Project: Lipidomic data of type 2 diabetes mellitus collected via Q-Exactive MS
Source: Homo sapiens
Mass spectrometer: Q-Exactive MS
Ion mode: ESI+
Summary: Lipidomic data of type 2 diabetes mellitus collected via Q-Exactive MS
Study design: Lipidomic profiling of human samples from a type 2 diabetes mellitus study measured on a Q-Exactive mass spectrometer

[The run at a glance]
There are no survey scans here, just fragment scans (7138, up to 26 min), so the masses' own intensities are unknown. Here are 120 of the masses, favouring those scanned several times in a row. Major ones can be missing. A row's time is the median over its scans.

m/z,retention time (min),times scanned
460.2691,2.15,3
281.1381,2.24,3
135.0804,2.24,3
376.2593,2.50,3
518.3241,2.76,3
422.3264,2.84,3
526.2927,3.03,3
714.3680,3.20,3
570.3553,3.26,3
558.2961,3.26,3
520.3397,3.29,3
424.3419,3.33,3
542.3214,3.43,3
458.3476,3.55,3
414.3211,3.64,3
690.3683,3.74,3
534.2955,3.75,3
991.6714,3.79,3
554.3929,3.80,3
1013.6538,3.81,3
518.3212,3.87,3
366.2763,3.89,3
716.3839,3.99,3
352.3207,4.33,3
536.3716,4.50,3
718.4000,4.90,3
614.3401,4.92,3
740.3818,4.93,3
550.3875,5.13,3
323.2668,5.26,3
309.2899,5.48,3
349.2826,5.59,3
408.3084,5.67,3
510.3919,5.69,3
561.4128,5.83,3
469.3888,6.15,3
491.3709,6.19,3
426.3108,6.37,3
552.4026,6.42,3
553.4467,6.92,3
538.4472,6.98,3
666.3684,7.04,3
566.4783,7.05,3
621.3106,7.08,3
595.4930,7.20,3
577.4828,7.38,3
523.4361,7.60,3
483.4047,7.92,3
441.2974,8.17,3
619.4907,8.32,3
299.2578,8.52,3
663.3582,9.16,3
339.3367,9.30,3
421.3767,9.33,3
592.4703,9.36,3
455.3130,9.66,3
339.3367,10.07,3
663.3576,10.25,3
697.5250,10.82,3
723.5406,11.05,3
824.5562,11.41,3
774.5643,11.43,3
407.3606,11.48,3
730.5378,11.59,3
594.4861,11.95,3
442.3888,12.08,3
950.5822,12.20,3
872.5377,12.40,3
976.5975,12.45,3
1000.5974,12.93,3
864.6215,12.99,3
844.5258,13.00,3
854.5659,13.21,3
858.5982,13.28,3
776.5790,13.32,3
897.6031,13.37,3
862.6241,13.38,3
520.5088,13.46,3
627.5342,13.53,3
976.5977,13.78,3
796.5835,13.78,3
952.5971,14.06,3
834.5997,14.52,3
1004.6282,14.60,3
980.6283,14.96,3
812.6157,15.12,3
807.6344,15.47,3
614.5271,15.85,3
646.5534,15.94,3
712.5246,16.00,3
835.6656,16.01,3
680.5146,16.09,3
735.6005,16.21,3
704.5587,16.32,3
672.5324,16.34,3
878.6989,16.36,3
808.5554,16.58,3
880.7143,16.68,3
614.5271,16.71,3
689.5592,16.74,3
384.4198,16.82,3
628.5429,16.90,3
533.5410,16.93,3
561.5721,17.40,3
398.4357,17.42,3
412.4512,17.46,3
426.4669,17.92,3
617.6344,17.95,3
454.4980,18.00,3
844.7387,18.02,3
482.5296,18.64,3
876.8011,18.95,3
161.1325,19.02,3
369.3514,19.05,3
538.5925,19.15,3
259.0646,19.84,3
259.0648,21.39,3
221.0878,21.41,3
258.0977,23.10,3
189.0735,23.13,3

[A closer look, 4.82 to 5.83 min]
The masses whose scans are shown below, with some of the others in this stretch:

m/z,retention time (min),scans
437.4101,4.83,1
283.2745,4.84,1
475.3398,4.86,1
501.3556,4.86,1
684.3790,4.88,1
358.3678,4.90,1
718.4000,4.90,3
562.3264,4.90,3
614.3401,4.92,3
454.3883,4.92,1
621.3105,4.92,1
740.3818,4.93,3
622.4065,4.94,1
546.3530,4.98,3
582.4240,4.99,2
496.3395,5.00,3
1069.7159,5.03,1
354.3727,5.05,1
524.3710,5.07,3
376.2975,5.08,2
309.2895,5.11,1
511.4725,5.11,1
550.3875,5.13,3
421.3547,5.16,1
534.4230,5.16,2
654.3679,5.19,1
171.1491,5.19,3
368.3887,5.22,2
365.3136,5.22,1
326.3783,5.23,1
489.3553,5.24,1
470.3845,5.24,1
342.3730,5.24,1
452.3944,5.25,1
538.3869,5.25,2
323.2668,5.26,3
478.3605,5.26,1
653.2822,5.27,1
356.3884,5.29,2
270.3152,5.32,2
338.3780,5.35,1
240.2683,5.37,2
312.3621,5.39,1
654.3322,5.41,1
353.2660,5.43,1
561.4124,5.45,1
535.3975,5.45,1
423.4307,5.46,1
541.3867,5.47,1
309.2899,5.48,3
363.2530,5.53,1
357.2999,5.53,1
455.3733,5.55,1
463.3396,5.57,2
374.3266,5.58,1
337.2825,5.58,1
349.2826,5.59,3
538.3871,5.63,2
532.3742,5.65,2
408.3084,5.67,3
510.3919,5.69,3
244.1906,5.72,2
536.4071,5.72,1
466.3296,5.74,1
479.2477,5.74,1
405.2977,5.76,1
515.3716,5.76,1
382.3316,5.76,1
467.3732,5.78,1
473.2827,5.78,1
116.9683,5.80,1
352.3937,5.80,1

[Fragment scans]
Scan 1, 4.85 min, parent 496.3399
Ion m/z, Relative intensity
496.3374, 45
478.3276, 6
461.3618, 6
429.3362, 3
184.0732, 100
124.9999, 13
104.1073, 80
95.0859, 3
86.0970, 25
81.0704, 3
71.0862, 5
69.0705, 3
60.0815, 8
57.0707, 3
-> LPC 16:0, C24H50NO7P, [M+H]+; lysophosphatidylcholine by its class-specific fragments.
Fragment ions:
- 60.0815 C3H10N+
- 71.0862 C5H11+
- 86.0970 C5H12N+
- 104.1073 C5H14NO+
- 124.9999 C2H6O4P+
- 184.0732 C5H15NO4P+
- 496.3374 C24H51NO7P+ precursor

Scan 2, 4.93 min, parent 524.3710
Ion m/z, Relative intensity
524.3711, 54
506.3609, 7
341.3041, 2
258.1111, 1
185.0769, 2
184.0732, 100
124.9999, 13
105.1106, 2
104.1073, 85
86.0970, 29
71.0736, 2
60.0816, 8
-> Lipid: LPC 18:0 (C26H54NO7P, [M+H]+).
Fragment ions:
- 60.0816 C3H10N+
- 86.0970 C5H12N+
- 104.1073 C5H14NO+
- 124.9999 C2H6O4P+
- 184.0732 C5H15NO4P+
- 506.3609 C26H53NO6P+
- 524.3711 C26H55NO7P+ precursor

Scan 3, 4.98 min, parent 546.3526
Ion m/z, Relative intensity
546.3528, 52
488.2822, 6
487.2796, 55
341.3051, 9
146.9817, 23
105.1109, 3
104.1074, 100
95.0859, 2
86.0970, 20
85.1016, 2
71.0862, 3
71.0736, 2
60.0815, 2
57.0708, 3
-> The ion is C26H54NNaO7P+. Likely class: Glycerophospholipids.
Fragment ions:
- 86.0970 C5H12N+
- 104.1074 C5H14NO+
- 146.9817 C2H5NaO4P+
- 341.3051 C21H41O3+
- 487.2796 C23H45NaO7P+
- 546.3528 C26H54NNaO7P+ precursor

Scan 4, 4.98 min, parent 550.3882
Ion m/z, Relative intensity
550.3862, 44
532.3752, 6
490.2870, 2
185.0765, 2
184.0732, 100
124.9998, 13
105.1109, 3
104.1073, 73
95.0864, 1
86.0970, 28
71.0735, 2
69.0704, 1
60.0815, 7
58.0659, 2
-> LPC 20:1, C28H56NO7P, [M+H]+; lysophosphatidylcholine by its class-specific fragments.
Fragment ions:
- 60.0815 C3H10N+
- 86.0970 C5H12N+
- 104.1073 C5H14NO+
- 124.9998 C2H6O4P+
- 184.0732 C5H15NO4P+
- 550.3862 C28H57NO7P+ precursor

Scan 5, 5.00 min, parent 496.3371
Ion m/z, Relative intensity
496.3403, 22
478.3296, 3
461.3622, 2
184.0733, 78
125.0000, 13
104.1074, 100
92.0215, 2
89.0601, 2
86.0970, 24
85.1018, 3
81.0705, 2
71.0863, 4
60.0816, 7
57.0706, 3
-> The ion is C24H51NO7P+. Likely class: Glycerophospholipids.
Fragment ions:
- 60.0816 C3H10N+
- 71.0863 C5H11+
- 86.0970 C5H12N+
- 104.1074 C5H14NO+
- 125.0000 C2H6O4P+
- 184.0733 C5H15NO4P+
- 496.3403 C24H51NO7P+ precursor

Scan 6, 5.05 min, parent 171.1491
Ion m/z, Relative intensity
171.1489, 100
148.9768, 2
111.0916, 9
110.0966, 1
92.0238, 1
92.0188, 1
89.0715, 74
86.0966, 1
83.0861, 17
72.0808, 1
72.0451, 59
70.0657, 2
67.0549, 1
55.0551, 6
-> Likely formula C9H18N2O ([M+H]+, ion C9H19N2O+).
Structure candidates for C9H18N2O [M+H]+, most likely first:
- 3-Cyclohexyl-1,1-dimethylurea, CN(C)C(=O)NC1CCCCC1: 0.28
- none of these: 0.72
Fragment ions:
- 55.0551 C4H7+
- 72.0451 C3H6NO+
- 83.0861 C6H11+
- 89.0715 C3H9N2O+
- 111.0916 C6H11N2+
- 171.1489 C9H19N2O+ precursor

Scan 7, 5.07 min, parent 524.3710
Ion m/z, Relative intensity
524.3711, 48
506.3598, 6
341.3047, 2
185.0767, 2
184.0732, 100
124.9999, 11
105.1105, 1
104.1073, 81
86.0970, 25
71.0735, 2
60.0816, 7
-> lysophosphatidylcholine; LPC 18:0; C26H54NO7P; [M+H]+.
Fragment ions:
- 60.0816 C3H10N+
- 86.0970 C5H12N+
- 104.1073 C5H14NO+
- 124.9999 C2H6O4P+
- 184.0732 C5H15NO4P+
- 524.3711 C26H55NO7P+ precursor

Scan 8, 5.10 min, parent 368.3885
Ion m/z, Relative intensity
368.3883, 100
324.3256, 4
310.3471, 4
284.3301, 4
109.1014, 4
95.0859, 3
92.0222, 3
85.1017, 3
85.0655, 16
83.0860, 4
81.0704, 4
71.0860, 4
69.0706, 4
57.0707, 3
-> The ion is C24H50NO+.
Fragment ions:
- 57.0707 C4H9+
- 69.0706 C5H9+
- 71.0860 C5H11+
- 81.0704 C6H9+
- 83.0860 C6H11+
- 85.0655 C5H9O+
- 85.1017 C6H13+
- 95.0859 C7H11+
- 109.1014 C8H13+
- 310.3471 C21H44N+
- 368.3883 C24H50NO+ precursor

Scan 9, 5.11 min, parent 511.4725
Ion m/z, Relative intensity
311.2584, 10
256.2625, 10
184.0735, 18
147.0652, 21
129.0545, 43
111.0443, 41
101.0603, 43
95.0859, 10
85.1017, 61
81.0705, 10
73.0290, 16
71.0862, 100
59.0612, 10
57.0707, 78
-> The ion is C32H63O4+.
Fragment ions:
- 57.0707 C4H9+
- 71.0862 C5H11+
- 73.0290 C3H5O2+
- 81.0705 C6H9+
- 85.1017 C6H13+
- 95.0859 C7H11+
- 101.0603 C5H9O2+
- 111.0443 C6H7O2+
- 129.0545 C6H9O3+
- 147.0652 C6H11O4+
- 311.2584 C19H35O3+

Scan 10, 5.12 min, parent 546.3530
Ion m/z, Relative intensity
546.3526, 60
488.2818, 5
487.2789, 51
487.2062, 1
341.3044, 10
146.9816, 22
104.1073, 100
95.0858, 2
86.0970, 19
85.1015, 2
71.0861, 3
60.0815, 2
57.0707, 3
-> The ion is C26H54NNaO7P+. Likely class: Glycerophospholipids.
Fragment ions:
- 86.0970 C5H12N+
- 104.1073 C5H14NO+
- 146.9816 C2H5NaO4P+
- 546.3526 C26H54NNaO7P+ precursor

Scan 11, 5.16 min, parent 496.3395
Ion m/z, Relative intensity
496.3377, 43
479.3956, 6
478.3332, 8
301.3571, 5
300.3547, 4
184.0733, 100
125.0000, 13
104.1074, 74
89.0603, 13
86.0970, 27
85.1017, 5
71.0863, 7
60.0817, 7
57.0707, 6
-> Fragments are those of a lysophosphatidylcholine. Mass fits LPC 16:0, C24H50NO7P, as [M+H]+.
Fragment ions:
- 57.0707 C4H9+
- 60.0817 C3H10N+
- 71.0863 C5H11+
- 85.1017 C6H13+
- 86.0970 C5H12N+
- 104.1074 C5H14NO+
- 125.0000 C2H6O4P+
- 184.0733 C5H15NO4P+
- 496.3377 C24H51NO7P+ precursor

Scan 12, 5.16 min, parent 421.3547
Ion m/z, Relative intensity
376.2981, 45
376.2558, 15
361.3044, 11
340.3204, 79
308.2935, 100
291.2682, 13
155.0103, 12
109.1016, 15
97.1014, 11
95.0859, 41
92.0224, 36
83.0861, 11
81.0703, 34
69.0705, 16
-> Neutral losses: C2H7N to 376.2981. Fragments with one fitting formula: 109.1016 C8H13+, 97.1014 C7H13+, 95.0859 C7H11+, 83.0861 C6H11+, 81.0703 C6H9+, 69.0705 C5H9+. No confident formula. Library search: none.

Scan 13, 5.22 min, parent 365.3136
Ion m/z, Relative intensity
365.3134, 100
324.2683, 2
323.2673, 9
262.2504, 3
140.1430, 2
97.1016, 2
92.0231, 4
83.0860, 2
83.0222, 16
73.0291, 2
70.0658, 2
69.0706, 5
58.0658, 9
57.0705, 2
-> Neutral losses: C3H6 to 323.2673. Fragments with one fitting formula: 97.1016 C7H13+, 83.0860 C6H11+, 73.0291 C3H5O2+, 70.0658 C4H8N+, 69.0706 C5H9+, 58.0658 C3H8N+, 57.0705 C4H9+. No confident formula. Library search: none.

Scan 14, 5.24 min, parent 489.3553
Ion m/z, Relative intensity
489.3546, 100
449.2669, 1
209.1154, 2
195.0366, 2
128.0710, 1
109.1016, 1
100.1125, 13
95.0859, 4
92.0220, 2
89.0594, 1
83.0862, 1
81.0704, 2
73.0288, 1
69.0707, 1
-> The ion is C28H50NaO5+. This ion alone may not settle the call.

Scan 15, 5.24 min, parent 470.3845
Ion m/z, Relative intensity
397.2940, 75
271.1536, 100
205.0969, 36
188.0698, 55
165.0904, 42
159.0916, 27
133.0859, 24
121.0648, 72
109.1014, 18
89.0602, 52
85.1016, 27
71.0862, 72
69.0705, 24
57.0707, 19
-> Likely formula C27H48O5 ([M+NH4]+, ion C27H52NO5+). This scan alone may not settle the call.
Fragment ions:
- 57.0707 C4H9+
- 69.0705 C5H9+
- 71.0862 C5H11+
- 85.1016 C6H13+
- 109.1014 C8H13+
- 121.0648 C8H9O+

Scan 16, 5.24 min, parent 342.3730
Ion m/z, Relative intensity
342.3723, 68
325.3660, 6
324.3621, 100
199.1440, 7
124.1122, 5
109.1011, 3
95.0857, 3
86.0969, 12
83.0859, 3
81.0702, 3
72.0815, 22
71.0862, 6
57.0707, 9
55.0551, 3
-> Likely formula C22H47NO ([M+H]+, ion C22H48NO+).

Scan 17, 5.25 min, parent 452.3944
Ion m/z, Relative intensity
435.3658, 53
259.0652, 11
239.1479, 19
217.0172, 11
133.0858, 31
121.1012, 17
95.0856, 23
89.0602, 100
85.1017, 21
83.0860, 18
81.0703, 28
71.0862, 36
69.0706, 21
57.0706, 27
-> Tentative composition C24H54NO6+.
Structure candidates for C24H50O6 [M+NH4]+, most likely first:
- CCCCCCCCCCCCCCOCCOCCOCCOCCOCCO: 0.39
- none of these: 0.61
Fragment ions:
- 57.0706 C4H9+
- 69.0706 C5H9+
- 71.0862 C5H11+
- 81.0703 C6H9+
- 83.0860 C6H11+
- 85.1017 C6H13+
- 95.0856 C7H11+
- 121.1012 C9H13+

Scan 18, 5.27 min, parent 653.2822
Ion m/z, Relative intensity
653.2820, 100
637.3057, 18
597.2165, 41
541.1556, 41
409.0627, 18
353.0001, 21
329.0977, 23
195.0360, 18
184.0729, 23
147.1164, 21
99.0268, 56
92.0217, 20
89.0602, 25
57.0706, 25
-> Fragments with one fitting formula: 89.0602 C4H9O2+. No confident formula. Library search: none.

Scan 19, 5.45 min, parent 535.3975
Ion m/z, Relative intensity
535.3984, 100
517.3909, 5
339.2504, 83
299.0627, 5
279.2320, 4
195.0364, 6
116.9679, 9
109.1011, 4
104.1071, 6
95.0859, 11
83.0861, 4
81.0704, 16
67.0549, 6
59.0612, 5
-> Tentative composition C32H55O6+. This scan alone may not settle the call.

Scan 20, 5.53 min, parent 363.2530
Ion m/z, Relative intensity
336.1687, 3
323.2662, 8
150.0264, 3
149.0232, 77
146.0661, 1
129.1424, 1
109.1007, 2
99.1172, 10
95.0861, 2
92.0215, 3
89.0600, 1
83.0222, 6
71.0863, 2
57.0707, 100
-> Tentatively Diheptyl phthalate, CCCCCCCOC(=O)c1ccccc1C(=O)OCCCCCCC or a related isomer (C22H34O4, [M+H]+).
Fragment ions:
- 57.0707 C4H9+
- 99.1172 C7H15+
- 149.0232 C8H5O3+

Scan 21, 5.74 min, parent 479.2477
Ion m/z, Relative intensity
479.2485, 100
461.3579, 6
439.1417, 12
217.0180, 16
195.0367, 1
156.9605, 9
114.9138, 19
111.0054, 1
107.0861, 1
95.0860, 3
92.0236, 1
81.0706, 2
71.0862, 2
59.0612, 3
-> Fragments with one fitting formula: 107.0861 C8H11+, 95.0860 C7H11+, 81.0706 C6H9+, 71.0862 C5H11+. No confident formula. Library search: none.

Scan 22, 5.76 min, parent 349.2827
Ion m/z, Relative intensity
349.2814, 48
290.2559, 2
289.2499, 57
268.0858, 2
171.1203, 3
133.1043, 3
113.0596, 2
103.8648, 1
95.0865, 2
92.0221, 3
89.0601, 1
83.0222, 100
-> Tentative composition C19H38N2NaO2+.

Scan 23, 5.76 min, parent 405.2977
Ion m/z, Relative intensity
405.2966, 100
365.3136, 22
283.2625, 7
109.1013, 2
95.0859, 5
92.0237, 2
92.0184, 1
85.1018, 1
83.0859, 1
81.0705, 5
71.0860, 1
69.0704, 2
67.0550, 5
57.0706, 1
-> Fragments with one fitting formula: 109.1013 C8H13+, 95.0859 C7H11+, 85.1018 C6H13+, 83.0859 C6H11+, 81.0705 C6H9+, 71.0860 C5H11+, 69.0704 C5H9+, 57.0706 C4H9+. No confident formula. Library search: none.

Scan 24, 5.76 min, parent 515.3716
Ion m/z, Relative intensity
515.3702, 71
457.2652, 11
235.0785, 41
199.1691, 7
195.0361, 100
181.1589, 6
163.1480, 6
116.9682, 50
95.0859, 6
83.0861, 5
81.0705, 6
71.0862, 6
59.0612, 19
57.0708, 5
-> Fragments with one fitting formula: 95.0859 C7H11+, 83.0861 C6H11+, 81.0705 C6H9+, 71.0862 C5H11+. No confident formula. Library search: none.

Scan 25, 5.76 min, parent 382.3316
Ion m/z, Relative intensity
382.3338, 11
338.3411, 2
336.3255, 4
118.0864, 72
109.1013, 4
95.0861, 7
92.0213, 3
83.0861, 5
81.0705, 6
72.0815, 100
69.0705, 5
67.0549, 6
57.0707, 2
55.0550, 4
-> A weak lead: FA 18:1 amide of valine, C23H43NO3, [M+H]+.
Fragment ions:
- 55.0550 C4H7+
- 67.0549 C5H7+
- 69.0705 C5H9+
- 72.0815 C4H10N+
- 81.0705 C6H9+
- 83.0861 C6H11+
- 95.0861 C7H11+
- 109.1013 C8H13+
- 118.0864 C5H12NO2+
- 382.3338 C23H44NO3+ precursor

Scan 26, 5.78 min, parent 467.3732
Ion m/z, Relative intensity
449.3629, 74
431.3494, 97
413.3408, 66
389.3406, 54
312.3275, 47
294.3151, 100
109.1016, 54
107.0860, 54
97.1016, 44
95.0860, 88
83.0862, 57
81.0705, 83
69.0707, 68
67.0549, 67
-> Fragments with one fitting formula: 109.1016 C8H13+, 107.0860 C8H11+, 97.1016 C7H13+, 95.0860 C7H11+, 83.0862 C6H11+, 81.0705 C6H9+, 67.0549 C5H7+. No confident formula. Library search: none.

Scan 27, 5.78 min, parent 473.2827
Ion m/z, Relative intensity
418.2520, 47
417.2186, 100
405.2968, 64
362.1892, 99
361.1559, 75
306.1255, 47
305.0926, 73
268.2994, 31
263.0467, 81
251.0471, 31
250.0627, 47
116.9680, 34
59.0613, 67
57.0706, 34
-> Fragments with one fitting formula: 57.0706 C4H9+. No confident formula. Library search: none.

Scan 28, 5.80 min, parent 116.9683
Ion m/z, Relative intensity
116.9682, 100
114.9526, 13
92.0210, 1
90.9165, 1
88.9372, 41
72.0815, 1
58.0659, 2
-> Reads as inorganic or metal-containing ion.

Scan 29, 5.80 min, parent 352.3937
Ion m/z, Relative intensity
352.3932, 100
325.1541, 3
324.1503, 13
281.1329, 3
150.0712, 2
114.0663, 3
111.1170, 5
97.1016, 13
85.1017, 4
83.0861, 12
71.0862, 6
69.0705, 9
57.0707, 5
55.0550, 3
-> Tentative composition C24H50N+.
Structure candidates for C24H49N [M+H]+, most likely first:
- CCCCCCCCCCCCCCC=CCCCCCCCCN (in silico): 0.11
- none of these: 0.89
Fragment ions:
- 55.0550 C4H7+
- 57.0707 C4H9+
- 69.0705 C5H9+
- 71.0862 C5H11+
- 83.0861 C6H11+
- 85.1017 C6H13+
- 97.1016 C7H13+
- 111.1170 C8H15+
- 352.3932 C24H50N+ precursor

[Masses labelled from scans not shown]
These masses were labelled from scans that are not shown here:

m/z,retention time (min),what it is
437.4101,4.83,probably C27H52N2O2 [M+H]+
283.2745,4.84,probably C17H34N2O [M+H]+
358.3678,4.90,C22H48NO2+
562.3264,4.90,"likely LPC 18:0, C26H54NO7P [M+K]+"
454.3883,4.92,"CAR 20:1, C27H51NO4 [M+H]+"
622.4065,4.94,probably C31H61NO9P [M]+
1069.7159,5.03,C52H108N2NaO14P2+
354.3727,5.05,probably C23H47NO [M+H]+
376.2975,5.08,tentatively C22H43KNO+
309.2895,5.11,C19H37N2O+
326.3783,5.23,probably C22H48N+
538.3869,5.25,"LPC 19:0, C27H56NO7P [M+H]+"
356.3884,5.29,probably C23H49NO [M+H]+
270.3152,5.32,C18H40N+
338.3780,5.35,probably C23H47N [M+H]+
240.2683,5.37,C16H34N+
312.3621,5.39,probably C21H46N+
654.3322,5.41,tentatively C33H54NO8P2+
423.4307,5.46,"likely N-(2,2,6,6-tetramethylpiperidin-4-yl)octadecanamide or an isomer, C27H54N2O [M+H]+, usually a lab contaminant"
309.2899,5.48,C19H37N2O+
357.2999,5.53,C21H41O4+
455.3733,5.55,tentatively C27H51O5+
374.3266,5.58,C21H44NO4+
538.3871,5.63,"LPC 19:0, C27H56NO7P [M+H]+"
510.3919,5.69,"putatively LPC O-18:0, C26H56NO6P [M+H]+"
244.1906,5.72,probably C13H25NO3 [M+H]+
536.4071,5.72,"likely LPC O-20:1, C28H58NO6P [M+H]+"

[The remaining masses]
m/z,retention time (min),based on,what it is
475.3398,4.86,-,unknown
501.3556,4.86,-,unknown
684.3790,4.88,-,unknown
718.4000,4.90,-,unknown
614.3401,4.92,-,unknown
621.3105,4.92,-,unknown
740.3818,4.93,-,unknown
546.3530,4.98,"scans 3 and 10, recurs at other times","C26H54NNaO7P+ (perhaps background, or a peak's tail)"
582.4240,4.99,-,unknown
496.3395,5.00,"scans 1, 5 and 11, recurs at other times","LPC 16:0, C24H50NO7P [M+H]+ (perhaps background, or a peak's tail)"
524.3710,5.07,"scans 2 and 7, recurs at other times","LPC 18:0, C26H54NO7P [M+H]+ (perhaps background, or a peak's tail)"
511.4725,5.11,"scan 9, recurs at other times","C32H63O4+ (perhaps background, or a peak's tail)"
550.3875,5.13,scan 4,"LPC 20:1, C28H56NO7P [M+H]+"
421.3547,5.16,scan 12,unknown
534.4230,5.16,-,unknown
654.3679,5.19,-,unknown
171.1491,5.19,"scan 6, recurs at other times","probably C9H18N2O [M+H]+ (perhaps background, or a peak's tail)"
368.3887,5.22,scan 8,C24H50NO+
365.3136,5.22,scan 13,unknown
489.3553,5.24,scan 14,probably C28H50NaO5+
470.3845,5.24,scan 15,probably C27H48O5 [M+NH4]+
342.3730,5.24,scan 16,probably C22H47NO [M+H]+
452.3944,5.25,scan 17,tentatively C24H54NO6+
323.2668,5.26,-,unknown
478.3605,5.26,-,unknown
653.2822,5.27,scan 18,unknown
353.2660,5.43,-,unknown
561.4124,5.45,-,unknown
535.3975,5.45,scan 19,tentatively C32H55O6+
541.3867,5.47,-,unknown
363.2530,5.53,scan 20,"tentatively Diheptyl phthalate or an isomer, C22H34O4 [M+H]+, usually a lab contaminant"
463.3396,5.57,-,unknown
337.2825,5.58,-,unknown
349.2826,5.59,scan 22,tentatively C19H38N2NaO2+
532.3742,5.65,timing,probably [M+Na]+ of the molecule that gives 510.3919 (putatively LPC O-18:0)
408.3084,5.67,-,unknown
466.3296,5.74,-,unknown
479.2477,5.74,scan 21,unknown
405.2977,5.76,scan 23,unknown
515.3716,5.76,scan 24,unknown
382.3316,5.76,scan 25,"tentatively FA 18:1 amide of valine, C23H43NO3 [M+H]+"
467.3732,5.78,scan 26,unknown
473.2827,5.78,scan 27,unknown
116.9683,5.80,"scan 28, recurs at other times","probably an inorganic or metal-containing ion (perhaps background, or a peak's tail)"
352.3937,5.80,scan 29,tentatively C24H50N+

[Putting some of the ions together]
- At 5.69 min, 2 masses probably come from one molecule, putatively LPC O-18:0 (C26H56NO6P): 510.3919 [M+H]+ and 532.3742 [M+Na]+.